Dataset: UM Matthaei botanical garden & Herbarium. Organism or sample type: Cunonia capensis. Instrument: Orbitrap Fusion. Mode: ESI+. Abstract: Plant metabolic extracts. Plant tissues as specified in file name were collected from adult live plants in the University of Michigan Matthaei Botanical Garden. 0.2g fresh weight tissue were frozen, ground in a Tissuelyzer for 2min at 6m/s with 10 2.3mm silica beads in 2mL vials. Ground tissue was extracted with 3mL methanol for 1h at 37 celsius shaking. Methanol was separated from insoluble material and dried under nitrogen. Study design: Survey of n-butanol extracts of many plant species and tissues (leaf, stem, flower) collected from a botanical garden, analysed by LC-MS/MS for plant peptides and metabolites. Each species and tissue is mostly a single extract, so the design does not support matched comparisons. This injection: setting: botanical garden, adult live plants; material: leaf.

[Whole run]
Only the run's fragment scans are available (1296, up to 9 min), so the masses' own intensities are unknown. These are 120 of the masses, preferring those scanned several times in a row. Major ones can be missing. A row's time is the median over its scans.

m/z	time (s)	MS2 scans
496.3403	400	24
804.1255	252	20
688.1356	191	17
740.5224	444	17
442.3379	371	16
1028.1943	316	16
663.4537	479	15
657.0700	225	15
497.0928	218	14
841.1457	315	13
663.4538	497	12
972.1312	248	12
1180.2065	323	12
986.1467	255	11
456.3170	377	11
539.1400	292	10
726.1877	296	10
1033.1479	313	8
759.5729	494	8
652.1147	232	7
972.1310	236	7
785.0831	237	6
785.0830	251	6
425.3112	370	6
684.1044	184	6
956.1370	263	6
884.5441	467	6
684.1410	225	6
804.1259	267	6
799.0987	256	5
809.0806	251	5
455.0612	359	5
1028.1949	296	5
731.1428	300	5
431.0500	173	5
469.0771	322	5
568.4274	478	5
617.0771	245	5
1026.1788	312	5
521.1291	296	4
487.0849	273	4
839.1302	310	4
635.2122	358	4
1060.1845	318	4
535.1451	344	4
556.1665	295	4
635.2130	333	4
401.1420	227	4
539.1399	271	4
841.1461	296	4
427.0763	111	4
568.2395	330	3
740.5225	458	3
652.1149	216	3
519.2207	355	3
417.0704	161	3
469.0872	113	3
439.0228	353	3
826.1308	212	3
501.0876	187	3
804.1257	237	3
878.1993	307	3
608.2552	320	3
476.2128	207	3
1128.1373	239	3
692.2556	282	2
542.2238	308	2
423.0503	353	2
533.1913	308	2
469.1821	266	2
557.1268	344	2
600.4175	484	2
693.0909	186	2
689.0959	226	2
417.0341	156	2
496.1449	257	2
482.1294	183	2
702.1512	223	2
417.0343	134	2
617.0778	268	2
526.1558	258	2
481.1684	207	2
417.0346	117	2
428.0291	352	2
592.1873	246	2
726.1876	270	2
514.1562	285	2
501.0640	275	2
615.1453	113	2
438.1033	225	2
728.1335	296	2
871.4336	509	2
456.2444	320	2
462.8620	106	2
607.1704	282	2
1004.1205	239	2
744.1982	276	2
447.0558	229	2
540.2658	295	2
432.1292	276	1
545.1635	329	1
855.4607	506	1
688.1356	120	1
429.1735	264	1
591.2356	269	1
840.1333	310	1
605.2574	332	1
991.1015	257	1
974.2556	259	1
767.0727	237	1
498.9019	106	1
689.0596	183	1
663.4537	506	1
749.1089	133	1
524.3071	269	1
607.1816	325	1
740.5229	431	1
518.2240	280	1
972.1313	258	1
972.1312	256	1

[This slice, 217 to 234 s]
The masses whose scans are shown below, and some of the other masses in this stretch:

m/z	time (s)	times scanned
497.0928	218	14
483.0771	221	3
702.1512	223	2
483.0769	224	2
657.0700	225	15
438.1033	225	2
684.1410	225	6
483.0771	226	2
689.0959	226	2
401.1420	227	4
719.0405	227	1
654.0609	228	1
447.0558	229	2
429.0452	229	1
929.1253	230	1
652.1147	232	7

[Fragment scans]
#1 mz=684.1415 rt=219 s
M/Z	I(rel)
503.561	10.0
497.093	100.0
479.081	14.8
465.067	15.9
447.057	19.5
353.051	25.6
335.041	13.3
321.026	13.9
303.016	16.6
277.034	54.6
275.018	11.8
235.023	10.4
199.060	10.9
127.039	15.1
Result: C28H30NO19+; most likely C28H26O19 as [M+NH4]+. No structure assigned. Estimated probability 0.97.
Assigned peaks: 199.060 C9H11O5+; 235.023 C11H7O6+; 275.018 C13H7O7+; 277.034 C13H9O7+; 321.026 C14H9O9+; 335.041 C15H11O9+; 353.051 C15H13O10+; 447.057 C20H15O12+; 465.067 C20H17O13+; 479.081 C21H19O13+; 497.093 C21H21O14+

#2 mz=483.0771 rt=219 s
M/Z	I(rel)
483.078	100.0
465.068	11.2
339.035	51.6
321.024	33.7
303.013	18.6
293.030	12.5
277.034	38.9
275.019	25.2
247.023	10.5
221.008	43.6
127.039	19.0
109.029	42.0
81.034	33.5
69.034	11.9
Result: Composition C20H19O14+; not identified further. Estimated probability 0.99.
Assigned peaks: 69.034 C4H5O+; 81.034 C5H5O+; 109.029 C6H5O2+; 247.023 C12H7O6+; 275.019 C13H7O7+; 277.034 C13H9O7+; 293.030 C13H9O8+; 321.024 C14H9O9+; 339.035 C14H11O10+; 465.068 C20H17O13+ (H2O lost); 483.078 C20H19O14+ (precursor)

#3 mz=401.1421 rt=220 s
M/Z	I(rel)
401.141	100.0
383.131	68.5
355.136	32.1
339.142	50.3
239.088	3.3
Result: Tentative composition C16H26NaO10+. Estimated probability 0.51.
Assigned peaks: 239.088 C10H16NaO5+; 339.142 C15H24NaO7+ (CH2O3 lost); 355.136 C15H24NaO8+ (CH2O2 lost); 383.131 C16H24NaO9+ (H2O lost); 401.141 C16H26NaO10+ (precursor)

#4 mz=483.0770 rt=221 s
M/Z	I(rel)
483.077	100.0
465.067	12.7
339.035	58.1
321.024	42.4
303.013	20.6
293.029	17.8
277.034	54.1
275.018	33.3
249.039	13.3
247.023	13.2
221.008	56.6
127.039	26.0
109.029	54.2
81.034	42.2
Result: Composition C20H19O14+; not identified further. Estimated probability 0.99.
Assigned peaks: 81.034 C5H5O+; 109.029 C6H5O2+; 247.023 C12H7O6+; 249.039 C12H9O6+; 275.018 C13H7O7+; 277.034 C13H9O7+; 293.029 C13H9O8+; 321.024 C14H9O9+; 339.035 C14H11O10+; 465.067 C20H17O13+ (H2O lost); 483.077 C20H19O14+ (precursor)

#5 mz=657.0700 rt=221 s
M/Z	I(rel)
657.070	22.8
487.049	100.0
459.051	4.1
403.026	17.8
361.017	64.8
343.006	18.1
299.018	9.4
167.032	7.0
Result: Likely Corilagin, O=C(OC1OC2COC(=O)c3cc(O)c(O)c(O)c3-c3c(cc(O)c(O)c3O)C(=O)OC(C2O)C1O)c1cc(O)c(O)c(O)c1 or a close isomer (C27H22O18, [M+Na]+). Estimated probability 0.79. Class: Tannins.
Assigned peaks: 167.032 C6H8NaO4+; 343.006 C14H8NaO9+; 361.017 C14H10NaO10+; 657.070 C27H22NaO18+ (precursor)
Possible structures for C27H22O18 [M+Na]+ (probability): Corilagin, O=C(OC1OC2COC(=O)c3cc(O)c(O)c(O)c3-c3c(cc(O)c(O)c3O)C(=O)OC(C2O)C1O)c1cc(O)c(O)c(O)c1 0.38; Strictinin, O=C(OC1OC2COC(=O)c3cc(O)c(O)c(O)c3-c3c(cc(O)c(O)c3O)C(=O)OC2C(O)C1O)c1cc(O)c(O)c(O)c1 0.10; O=C(OC(C(=O)CO)C1OC(=O)c2cc(O)c(O)c(O)c2-c2c(cc(O)c(O)c2O)C(=O)OCC1O)c1cc(O)c(O)c(O)c1 0.04; Hippomannin A, O=CC(OC(=O)c1cc(O)c(O)c(O)c1)C(O)C1OC(=O)c2cc(O)c(O)c(O)c2-c2c(cc(O)c(O)c2O)C(=O)OCC1O 0.03; not listed 0.45

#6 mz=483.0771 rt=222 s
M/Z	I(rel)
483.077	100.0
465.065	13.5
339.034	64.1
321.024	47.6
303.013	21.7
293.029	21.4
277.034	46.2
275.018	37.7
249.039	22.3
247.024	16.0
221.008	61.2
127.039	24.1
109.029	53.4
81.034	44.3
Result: Composition C20H19O14+; not identified further. Estimated probability 0.99.
Assigned peaks: 81.034 C5H5O+; 109.029 C6H5O2+; 247.024 C12H7O6+; 249.039 C12H9O6+; 275.018 C13H7O7+; 277.034 C13H9O7+; 293.029 C13H9O8+; 321.024 C14H9O9+; 339.034 C14H11O10+; 465.065 C20H17O13+ (H2O lost); 483.077 C20H19O14+ (precursor)

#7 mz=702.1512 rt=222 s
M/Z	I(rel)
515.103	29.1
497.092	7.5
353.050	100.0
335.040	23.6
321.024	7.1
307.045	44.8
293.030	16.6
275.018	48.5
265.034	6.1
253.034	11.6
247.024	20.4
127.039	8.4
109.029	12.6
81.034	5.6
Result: [M+NH4]+ of C28H28O20; a weak lead is COC(=O)C1OC(=O)c2cc(O)c(O)c(O)c2C1C(CC(=O)O)C(=O)OC1C(CO)OC(OC(=O)c2cc(O)c(O)c(O)c2)C(O)C1O or something close to it. Estimated probability 0.52. Class: Saccharolipids.
Assigned peaks: 81.034 C5H5O+; 109.029 C6H5O2+; 247.024 C12H7O6+; 253.034 C11H9O7+; 265.034 C12H9O7+; 275.018 C13H7O7+; 293.030 C13H9O8+; 307.045 C14H11O8+; 321.024 C14H9O9+; 335.040 C15H11O9+; 353.050 C15H13O10+; 497.092 C21H21O14+; 515.103 C21H23O15+

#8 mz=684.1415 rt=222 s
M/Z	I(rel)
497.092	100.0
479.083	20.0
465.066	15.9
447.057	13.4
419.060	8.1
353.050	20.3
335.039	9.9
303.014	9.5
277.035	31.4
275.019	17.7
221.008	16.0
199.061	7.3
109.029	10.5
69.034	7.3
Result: C28H30NO19+; most likely C28H26O19 as [M+NH4]+. No structure assigned. Estimated probability 0.98.
Assigned peaks: 69.034 C4H5O+; 109.029 C6H5O2+; 199.061 C9H11O5+; 275.019 C13H7O7+; 277.035 C13H9O7+; 335.039 C15H11O9+; 353.050 C15H13O10+; 419.060 C19H15O11+; 447.057 C20H15O12+; 465.066 C20H17O13+; 479.083 C21H19O13+; 497.092 C21H21O14+

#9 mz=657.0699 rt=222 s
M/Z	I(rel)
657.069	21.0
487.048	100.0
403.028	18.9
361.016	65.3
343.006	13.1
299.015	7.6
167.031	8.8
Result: Likely Corilagin, O=C(OC1OC2COC(=O)c3cc(O)c(O)c(O)c3-c3c(cc(O)c(O)c3O)C(=O)OC(C2O)C1O)c1cc(O)c(O)c(O)c1 or a close isomer (C27H22O18, [M+Na]+). Estimated probability 0.79. Class: Tannins.
Assigned peaks: 167.031 C6H8NaO4+; 299.015 C13H8NaO7+; 343.006 C14H8NaO9+; 361.016 C14H10NaO10+; 487.048 C20H16NaO13+; 657.069 C27H22NaO18+ (precursor)
Possible structures for C27H22O18 [M+Na]+ (probability): Corilagin, O=C(OC1OC2COC(=O)c3cc(O)c(O)c(O)c3-c3c(cc(O)c(O)c3O)C(=O)OC(C2O)C1O)c1cc(O)c(O)c(O)c1 0.38; Strictinin, O=C(OC1OC2COC(=O)c3cc(O)c(O)c(O)c3-c3c(cc(O)c(O)c3O)C(=O)OC2C(O)C1O)c1cc(O)c(O)c(O)c1 0.10; O=C(OC(C(=O)CO)C1OC(=O)c2cc(O)c(O)c(O)c2-c2c(cc(O)c(O)c2O)C(=O)OCC1O)c1cc(O)c(O)c(O)c1 0.04; Hippomannin A, O=CC(OC(=O)c1cc(O)c(O)c(O)c1)C(O)C1OC(=O)c2cc(O)c(O)c(O)c2-c2c(cc(O)c(O)c2O)C(=O)OCC1O 0.03; not listed 0.45

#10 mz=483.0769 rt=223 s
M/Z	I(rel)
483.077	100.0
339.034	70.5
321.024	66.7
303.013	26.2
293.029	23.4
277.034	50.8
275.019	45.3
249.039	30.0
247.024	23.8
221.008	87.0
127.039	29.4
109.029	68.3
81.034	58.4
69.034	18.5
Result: Composition C20H19O14+; not identified further. Estimated probability 0.99.
Assigned peaks: 69.034 C4H5O+; 81.034 C5H5O+; 109.029 C6H5O2+; 247.024 C12H7O6+; 249.039 C12H9O6+; 275.019 C13H7O7+; 277.034 C13H9O7+; 293.029 C13H9O8+; 321.024 C14H9O9+; 339.034 C14H11O10+; 483.077 C20H19O14+ (precursor)

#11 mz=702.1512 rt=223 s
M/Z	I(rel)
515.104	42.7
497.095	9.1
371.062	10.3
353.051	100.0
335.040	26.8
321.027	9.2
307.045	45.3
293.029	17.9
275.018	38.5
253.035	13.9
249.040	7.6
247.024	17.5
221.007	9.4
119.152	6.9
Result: Composition C28H32NO20+; not identified further. Estimated probability 0.99. Class: Saccharolipids.
Assigned peaks: 247.024 C12H7O6+; 249.040 C12H9O6+; 253.035 C11H9O7+; 275.018 C13H7O7+; 293.029 C13H9O8+; 307.045 C14H11O8+; 335.040 C15H11O9+; 353.051 C15H13O10+; 371.062 C15H15O11+; 497.095 C21H21O14+; 515.104 C21H23O15+

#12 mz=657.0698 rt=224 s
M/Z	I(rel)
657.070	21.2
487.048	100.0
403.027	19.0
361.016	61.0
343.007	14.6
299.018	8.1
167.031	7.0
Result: Likely Corilagin, O=C(OC1OC2COC(=O)c3cc(O)c(O)c(O)c3-c3c(cc(O)c(O)c3O)C(=O)OC(C2O)C1O)c1cc(O)c(O)c(O)c1 or a close isomer (C27H22O18, [M+Na]+). Estimated probability 0.79. Class: Tannins.
Assigned peaks: 167.031 C6H8NaO4+; 343.007 C14H8NaO9+; 361.016 C14H10NaO10+; 403.027 C16H12NaO11+; 487.048 C20H16NaO13+; 657.070 C27H22NaO18+ (precursor)
Possible structures for C27H22O18 [M+Na]+ (probability): Corilagin, O=C(OC1OC2COC(=O)c3cc(O)c(O)c(O)c3-c3c(cc(O)c(O)c3O)C(=O)OC(C2O)C1O)c1cc(O)c(O)c(O)c1 0.38; Strictinin, O=C(OC1OC2COC(=O)c3cc(O)c(O)c(O)c3-c3c(cc(O)c(O)c3O)C(=O)OC2C(O)C1O)c1cc(O)c(O)c(O)c1 0.10; O=C(OC(C(=O)CO)C1OC(=O)c2cc(O)c(O)c(O)c2-c2c(cc(O)c(O)c2O)C(=O)OCC1O)c1cc(O)c(O)c(O)c1 0.04; Hippomannin A, O=CC(OC(=O)c1cc(O)c(O)c(O)c1)C(O)C1OC(=O)c2cc(O)c(O)c(O)c2-c2c(cc(O)c(O)c2O)C(=O)OCC1O 0.03; not listed 0.45

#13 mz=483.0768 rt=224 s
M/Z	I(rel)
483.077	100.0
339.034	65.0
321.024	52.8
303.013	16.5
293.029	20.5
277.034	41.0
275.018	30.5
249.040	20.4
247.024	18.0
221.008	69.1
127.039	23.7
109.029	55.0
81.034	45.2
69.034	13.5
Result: Composition C20H19O14+; not identified further. Estimated probability 0.99.
Assigned peaks: 69.034 C4H5O+; 81.034 C5H5O+; 109.029 C6H5O2+; 247.024 C12H7O6+; 249.040 C12H9O6+; 275.018 C13H7O7+; 277.034 C13H9O7+; 293.029 C13H9O8+; 321.024 C14H9O9+; 339.034 C14H11O10+; 483.077 C20H19O14+ (precursor)

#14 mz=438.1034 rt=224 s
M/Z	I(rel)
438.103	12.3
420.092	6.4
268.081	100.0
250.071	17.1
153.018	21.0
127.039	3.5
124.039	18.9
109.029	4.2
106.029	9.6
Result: Composition C19H20NO11+; not identified further. Estimated probability 1.00.
Assigned peaks: 106.029 C6H4NO+; 109.029 C6H5O2+; 124.039 C6H6NO2+; 153.018 C7H5O4+; 250.071 C12H12NO5+; 268.081 C12H14NO6+; 420.092 C19H18NO10+ (H2O lost); 438.103 C19H20NO11+ (precursor)

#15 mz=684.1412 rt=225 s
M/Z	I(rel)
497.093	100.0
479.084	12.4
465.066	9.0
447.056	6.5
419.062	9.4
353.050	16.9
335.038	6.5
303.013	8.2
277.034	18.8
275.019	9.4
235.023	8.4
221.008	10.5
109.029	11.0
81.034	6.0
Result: C28H30NO19+; most likely C28H26O19 as [M+NH4]+. No structure assigned. Estimated probability 0.99.
Assigned peaks: 81.034 C5H5O+; 109.029 C6H5O2+; 235.023 C11H7O6+; 275.019 C13H7O7+; 277.034 C13H9O7+; 353.050 C15H13O10+; 419.062 C19H15O11+; 447.056 C20H15O12+; 465.066 C20H17O13+; 479.084 C21H19O13+; 497.093 C21H21O14+

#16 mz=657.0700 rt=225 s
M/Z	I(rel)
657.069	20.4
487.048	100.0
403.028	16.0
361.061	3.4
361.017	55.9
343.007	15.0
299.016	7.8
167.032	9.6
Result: Likely Corilagin, O=C(OC1OC2COC(=O)c3cc(O)c(O)c(O)c3-c3c(cc(O)c(O)c3O)C(=O)OC(C2O)C1O)c1cc(O)c(O)c(O)c1 or a close isomer (C27H22O18, [M+Na]+). Estimated probability 0.79. Class: Tannins.
Assigned peaks: 167.032 C6H8NaO4+; 299.016 C13H8NaO7+; 343.007 C14H8NaO9+; 361.017 C14H10NaO10+; 487.048 C20H16NaO13+; 657.069 C27H22NaO18+ (precursor)
Possible structures for C27H22O18 [M+Na]+ (probability): Corilagin, O=C(OC1OC2COC(=O)c3cc(O)c(O)c(O)c3-c3c(cc(O)c(O)c3O)C(=O)OC(C2O)C1O)c1cc(O)c(O)c(O)c1 0.38; Strictinin, O=C(OC1OC2COC(=O)c3cc(O)c(O)c(O)c3-c3c(cc(O)c(O)c3O)C(=O)OC2C(O)C1O)c1cc(O)c(O)c(O)c1 0.10; O=C(OC(C(=O)CO)C1OC(=O)c2cc(O)c(O)c(O)c2-c2c(cc(O)c(O)c2O)C(=O)OCC1O)c1cc(O)c(O)c(O)c1 0.04; Hippomannin A, O=CC(OC(=O)c1cc(O)c(O)c(O)c1)C(O)C1OC(=O)c2cc(O)c(O)c(O)c2-c2c(cc(O)c(O)c2O)C(=O)OCC1O 0.03; not listed 0.45

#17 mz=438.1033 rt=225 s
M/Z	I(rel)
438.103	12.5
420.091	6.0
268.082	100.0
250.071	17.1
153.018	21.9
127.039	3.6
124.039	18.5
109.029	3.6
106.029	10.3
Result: Composition C19H20NO11+; not identified further. Estimated probability 1.00.
Assigned peaks: 106.029 C6H4NO+; 124.039 C6H6NO2+; 153.018 C7H5O4+; 250.071 C12H12NO5+; 268.082 C12H14NO6+; 420.091 C19H18NO10+ (H2O lost); 438.103 C19H20NO11+ (precursor)

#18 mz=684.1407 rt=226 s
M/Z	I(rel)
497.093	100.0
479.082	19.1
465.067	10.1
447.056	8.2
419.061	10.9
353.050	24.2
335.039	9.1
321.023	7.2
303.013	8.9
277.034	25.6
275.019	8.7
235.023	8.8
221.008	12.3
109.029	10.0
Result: C28H30NO19+; most likely C28H26O19 as [M+NH4]+. No structure assigned. Estimated probability 0.99.
Assigned peaks: 109.029 C6H5O2+; 235.023 C11H7O6+; 275.019 C13H7O7+; 277.034 C13H9O7+; 321.023 C14H9O9+; 335.039 C15H11O9+; 353.050 C15H13O10+; 419.061 C19H15O11+; 447.056 C20H15O12+; 465.067 C20H17O13+; 479.082 C21H19O13+; 497.093 C21H21O14+

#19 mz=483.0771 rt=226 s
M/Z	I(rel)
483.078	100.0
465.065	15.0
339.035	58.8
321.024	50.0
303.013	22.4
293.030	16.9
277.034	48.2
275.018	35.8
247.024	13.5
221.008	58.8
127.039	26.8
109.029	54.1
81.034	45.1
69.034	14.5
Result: Composition C20H19O14+; not identified further. Estimated probability 0.99.
Assigned peaks: 69.034 C4H5O+; 81.034 C5H5O+; 109.029 C6H5O2+; 247.024 C12H7O6+; 275.018 C13H7O7+; 277.034 C13H9O7+; 293.030 C13H9O8+; 321.024 C14H9O9+; 339.035 C14H11O10+; 465.065 C20H17O13+ (H2O lost); 483.078 C20H19O14+ (precursor)

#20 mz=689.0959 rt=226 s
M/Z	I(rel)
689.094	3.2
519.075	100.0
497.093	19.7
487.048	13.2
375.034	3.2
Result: Elutes with scan 1, and together they fit one molecule, C28H26O19, as [M+NH4]+ there and [M+Na]+ here. The ion is then C28H26NaO19+.
Assigned peaks: 487.048 C20H16NaO13+; 689.094 C28H26NaO19+ (precursor)

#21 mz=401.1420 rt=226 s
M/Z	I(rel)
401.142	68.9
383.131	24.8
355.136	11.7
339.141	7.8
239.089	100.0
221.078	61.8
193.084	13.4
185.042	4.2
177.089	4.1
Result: C16H26NaO10+; most likely C16H26O10 as [M+Na]+. No structure assigned. Estimated probability 0.96.
Assigned peaks: 177.089 C9H14NaO2+; 185.042 C6H10NaO5+; 193.084 C9H14NaO3+; 221.078 C10H14NaO4+; 239.089 C10H16NaO5+; 339.141 C15H24NaO7+ (CH2O3 lost); 355.136 C15H24NaO8+ (CH2O2 lost); 383.131 C16H24NaO9+ (H2O lost); 401.142 C16H26NaO10+ (precursor)

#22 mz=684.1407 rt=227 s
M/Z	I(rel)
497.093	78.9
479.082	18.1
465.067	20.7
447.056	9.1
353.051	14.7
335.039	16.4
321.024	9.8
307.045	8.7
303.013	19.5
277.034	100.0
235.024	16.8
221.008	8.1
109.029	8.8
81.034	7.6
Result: C28H30NO19+; most likely C28H26O19 as [M+NH4]+. No structure assigned. Estimated probability 0.98.
Assigned peaks: 81.034 C5H5O+; 109.029 C6H5O2+; 235.024 C11H7O6+; 277.034 C13H9O7+; 307.045 C14H11O8+; 321.024 C14H9O9+; 335.039 C15H11O9+; 353.051 C15H13O10+; 447.056 C20H15O12+; 465.067 C20H17O13+; 479.082 C21H19O13+; 497.093 C21H21O14+

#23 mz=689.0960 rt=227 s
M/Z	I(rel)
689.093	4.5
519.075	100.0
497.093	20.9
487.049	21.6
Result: Appears at about the same time as scan 1, and the two masses fit one molecule, C28H26O19, as [M+NH4]+ there and [M+Na]+ here. So this ion is probably C28H26NaO19+.

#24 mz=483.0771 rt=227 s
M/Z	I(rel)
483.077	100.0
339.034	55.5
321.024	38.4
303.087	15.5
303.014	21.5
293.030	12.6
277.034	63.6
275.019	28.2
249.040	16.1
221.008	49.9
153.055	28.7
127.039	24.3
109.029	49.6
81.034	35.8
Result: Composition C20H19O14+; not identified further. Estimated probability 0.99.
Assigned peaks: 81.034 C5H5O+; 109.029 C6H5O2+; 153.055 C8H9O3+; 249.040 C12H9O6+; 275.019 C13H7O7+; 277.034 C13H9O7+; 293.030 C13H9O8+; 303.087 C16H15O6+; 321.024 C14H9O9+; 339.034 C14H11O10+; 483.077 C20H19O14+ (precursor)

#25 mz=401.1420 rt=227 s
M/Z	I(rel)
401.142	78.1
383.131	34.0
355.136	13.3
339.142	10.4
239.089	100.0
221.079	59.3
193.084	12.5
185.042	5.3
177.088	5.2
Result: C16H26NaO10+; most likely C16H26O10 as [M+Na]+. No structure assigned. Estimated probability 0.96.
Assigned peaks: 177.088 C9H14NaO2+; 185.042 C6H10NaO5+; 193.084 C9H14NaO3+; 221.079 C10H14NaO4+; 239.089 C10H16NaO5+; 339.142 C15H24NaO7+ (CH2O3 lost); 355.136 C15H24NaO8+ (CH2O2 lost); 383.131 C16H24NaO9+ (H2O lost); 401.142 C16H26NaO10+ (precursor)

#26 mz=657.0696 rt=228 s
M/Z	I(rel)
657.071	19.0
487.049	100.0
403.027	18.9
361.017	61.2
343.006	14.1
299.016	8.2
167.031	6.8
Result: Likely Corilagin, O=C(OC1OC2COC(=O)c3cc(O)c(O)c(O)c3-c3c(cc(O)c(O)c3O)C(=O)OC(C2O)C1O)c1cc(O)c(O)c(O)c1 or a close isomer (C27H22O18, [M+Na]+). Estimated probability 0.79. Class: Tannins.
Assigned peaks: 167.031 C6H8NaO4+; 299.016 C13H8NaO7+; 343.006 C14H8NaO9+; 361.017 C14H10NaO10+; 403.027 C16H12NaO11+; 657.071 C27H22NaO18+ (precursor)
Possible structures for C27H22O18 [M+Na]+ (probability): Corilagin, O=C(OC1OC2COC(=O)c3cc(O)c(O)c(O)c3-c3c(cc(O)c(O)c3O)C(=O)OC(C2O)C1O)c1cc(O)c(O)c(O)c1 0.38; Strictinin, O=C(OC1OC2COC(=O)c3cc(O)c(O)c(O)c3-c3c(cc(O)c(O)c3O)C(=O)OC2C(O)C1O)c1cc(O)c(O)c(O)c1 0.10; O=C(OC(C(=O)CO)C1OC(=O)c2cc(O)c(O)c(O)c2-c2c(cc(O)c(O)c2O)C(=O)OCC1O)c1cc(O)c(O)c(O)c1 0.04; Hippomannin A, O=CC(OC(=O)c1cc(O)c(O)c(O)c1)C(O)C1OC(=O)c2cc(O)c(O)c(O)c2-c2c(cc(O)c(O)c2O)C(=O)OCC1O 0.03; not listed 0.45

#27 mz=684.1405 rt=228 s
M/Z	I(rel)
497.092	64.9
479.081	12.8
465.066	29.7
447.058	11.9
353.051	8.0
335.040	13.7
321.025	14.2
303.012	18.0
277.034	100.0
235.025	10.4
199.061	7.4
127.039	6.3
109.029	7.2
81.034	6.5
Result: C28H30NO19+; most likely C28H26O19 as [M+NH4]+. No structure assigned. Estimated probability 0.99.
Assigned peaks: 81.034 C5H5O+; 109.029 C6H5O2+; 199.061 C9H11O5+; 235.025 C11H7O6+; 277.034 C13H9O7+; 321.025 C14H9O9+; 335.040 C15H11O9+; 353.051 C15H13O10+; 447.058 C20H15O12+; 465.066 C20H17O13+; 479.081 C21H19O13+; 497.092 C21H21O14+

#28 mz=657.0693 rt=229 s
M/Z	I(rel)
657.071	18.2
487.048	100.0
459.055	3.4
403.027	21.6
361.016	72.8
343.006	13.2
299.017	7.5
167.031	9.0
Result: Likely Corilagin, O=C(OC1OC2COC(=O)c3cc(O)c(O)c(O)c3-c3c(cc(O)c(O)c3O)C(=O)OC(C2O)C1O)c1cc(O)c(O)c(O)c1 or a close isomer (C27H22O18, [M+Na]+). Estimated probability 0.79. Class: Tannins.
Assigned peaks: 167.031 C6H8NaO4+; 299.017 C13H8NaO7+; 343.006 C14H8NaO9+; 361.016 C14H10NaO10+; 403.027 C16H12NaO11+; 487.048 C20H16NaO13+; 657.071 C27H22NaO18+ (precursor)
Possible structures for C27H22O18 [M+Na]+ (probability): Corilagin, O=C(OC1OC2COC(=O)c3cc(O)c(O)c(O)c3-c3c(cc(O)c(O)c3O)C(=O)OC(C2O)C1O)c1cc(O)c(O)c(O)c1 0.38; Strictinin, O=C(OC1OC2COC(=O)c3cc(O)c(O)c(O)c3-c3c(cc(O)c(O)c3O)C(=O)OC2C(O)C1O)c1cc(O)c(O)c(O)c1 0.10; O=C(OC(C(=O)CO)C1OC(=O)c2cc(O)c(O)c(O)c2-c2c(cc(O)c(O)c2O)C(=O)OCC1O)c1cc(O)c(O)c(O)c1 0.04; Hippomannin A, O=CC(OC(=O)c1cc(O)c(O)c(O)c1)C(O)C1OC(=O)c2cc(O)c(O)c(O)c2-c2c(cc(O)c(O)c2O)C(=O)OCC1O 0.03; not listed 0.45

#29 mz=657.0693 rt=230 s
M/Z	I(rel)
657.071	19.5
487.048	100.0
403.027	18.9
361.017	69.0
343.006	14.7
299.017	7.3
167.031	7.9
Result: Likely Corilagin, O=C(OC1OC2COC(=O)c3cc(O)c(O)c(O)c3-c3c(cc(O)c(O)c3O)C(=O)OC(C2O)C1O)c1cc(O)c(O)c(O)c1 or a close isomer (C27H22O18, [M+Na]+). Estimated probability 0.79. Class: Tannins.
Assigned peaks: 167.031 C6H8NaO4+; 299.017 C13H8NaO7+; 343.006 C14H8NaO9+; 361.017 C14H10NaO10+; 403.027 C16H12NaO11+; 487.048 C20H16NaO13+; 657.071 C27H22NaO18+ (precursor)
Possible structures for C27H22O18 [M+Na]+ (probability): Corilagin, O=C(OC1OC2COC(=O)c3cc(O)c(O)c(O)c3-c3c(cc(O)c(O)c3O)C(=O)OC(C2O)C1O)c1cc(O)c(O)c(O)c1 0.38; Strictinin, O=C(OC1OC2COC(=O)c3cc(O)c(O)c(O)c3-c3c(cc(O)c(O)c3O)C(=O)OC2C(O)C1O)c1cc(O)c(O)c(O)c1 0.10; O=C(OC(C(=O)CO)C1OC(=O)c2cc(O)c(O)c(O)c2-c2c(cc(O)c(O)c2O)C(=O)OCC1O)c1cc(O)c(O)c(O)c1 0.04; Hippomannin A, O=CC(OC(=O)c1cc(O)c(O)c(O)c1)C(O)C1OC(=O)c2cc(O)c(O)c(O)c2-c2c(cc(O)c(O)c2O)C(=O)OCC1O 0.03; not listed 0.45

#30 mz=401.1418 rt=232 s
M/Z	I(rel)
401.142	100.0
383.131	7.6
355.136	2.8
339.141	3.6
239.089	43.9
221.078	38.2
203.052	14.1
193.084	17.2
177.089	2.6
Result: C16H26NaO10+; most likely C16H26O10 as [M+Na]+. No structure assigned. Estimated probability 0.96.
Assigned peaks: 177.089 C9H14NaO2+; 193.084 C9H14NaO3+; 203.052 C6H12NaO6+; 221.078 C10H14NaO4+; 239.089 C10H16NaO5+; 339.141 C15H24NaO7+ (CH2O3 lost); 355.136 C15H24NaO8+ (CH2O2 lost); 383.131 C16H24NaO9+ (H2O lost); 401.142 C16H26NaO10+ (precursor)

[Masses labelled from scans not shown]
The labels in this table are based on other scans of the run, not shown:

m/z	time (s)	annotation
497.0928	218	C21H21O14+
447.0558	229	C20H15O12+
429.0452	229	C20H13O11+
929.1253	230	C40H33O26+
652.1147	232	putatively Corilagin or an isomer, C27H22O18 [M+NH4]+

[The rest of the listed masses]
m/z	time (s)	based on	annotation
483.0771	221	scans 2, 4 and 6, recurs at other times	C20H19O14+ (perhaps background, or a peak's tail)
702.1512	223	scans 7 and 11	tentatively COC(=O)C1OC(=O)c2cc(O)c(O)c(O)c2C1C(CC(=O)O)C(=O)OC1C(CO)OC(OC(=O)c2cc(O)c(O)c(O)c2)C(O)C1O or an isomer, C28H28O20 [M+NH4]+
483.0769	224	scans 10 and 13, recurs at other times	C20H19O14+ (perhaps background, or a peak's tail)
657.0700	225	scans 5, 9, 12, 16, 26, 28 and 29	likely Corilagin or an isomer, C27H22O18 [M+Na]+
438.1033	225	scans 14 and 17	C19H20NO11+
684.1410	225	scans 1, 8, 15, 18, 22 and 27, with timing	probably [M+NH4]+ of the molecule that gives 689.0959 (C28H26O19)
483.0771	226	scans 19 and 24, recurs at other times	C20H19O14+ (perhaps background, or a peak's tail)
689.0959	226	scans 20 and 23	probably C28H26O19 [M+Na]+
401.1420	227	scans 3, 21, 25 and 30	probably C16H26O10 [M+Na]+
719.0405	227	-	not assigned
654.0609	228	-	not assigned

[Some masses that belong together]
- At 226 s, 2 masses probably come from one molecule, C28H26O19: 689.0959 [M+Na]+ and 684.1410 [M+NH4]+.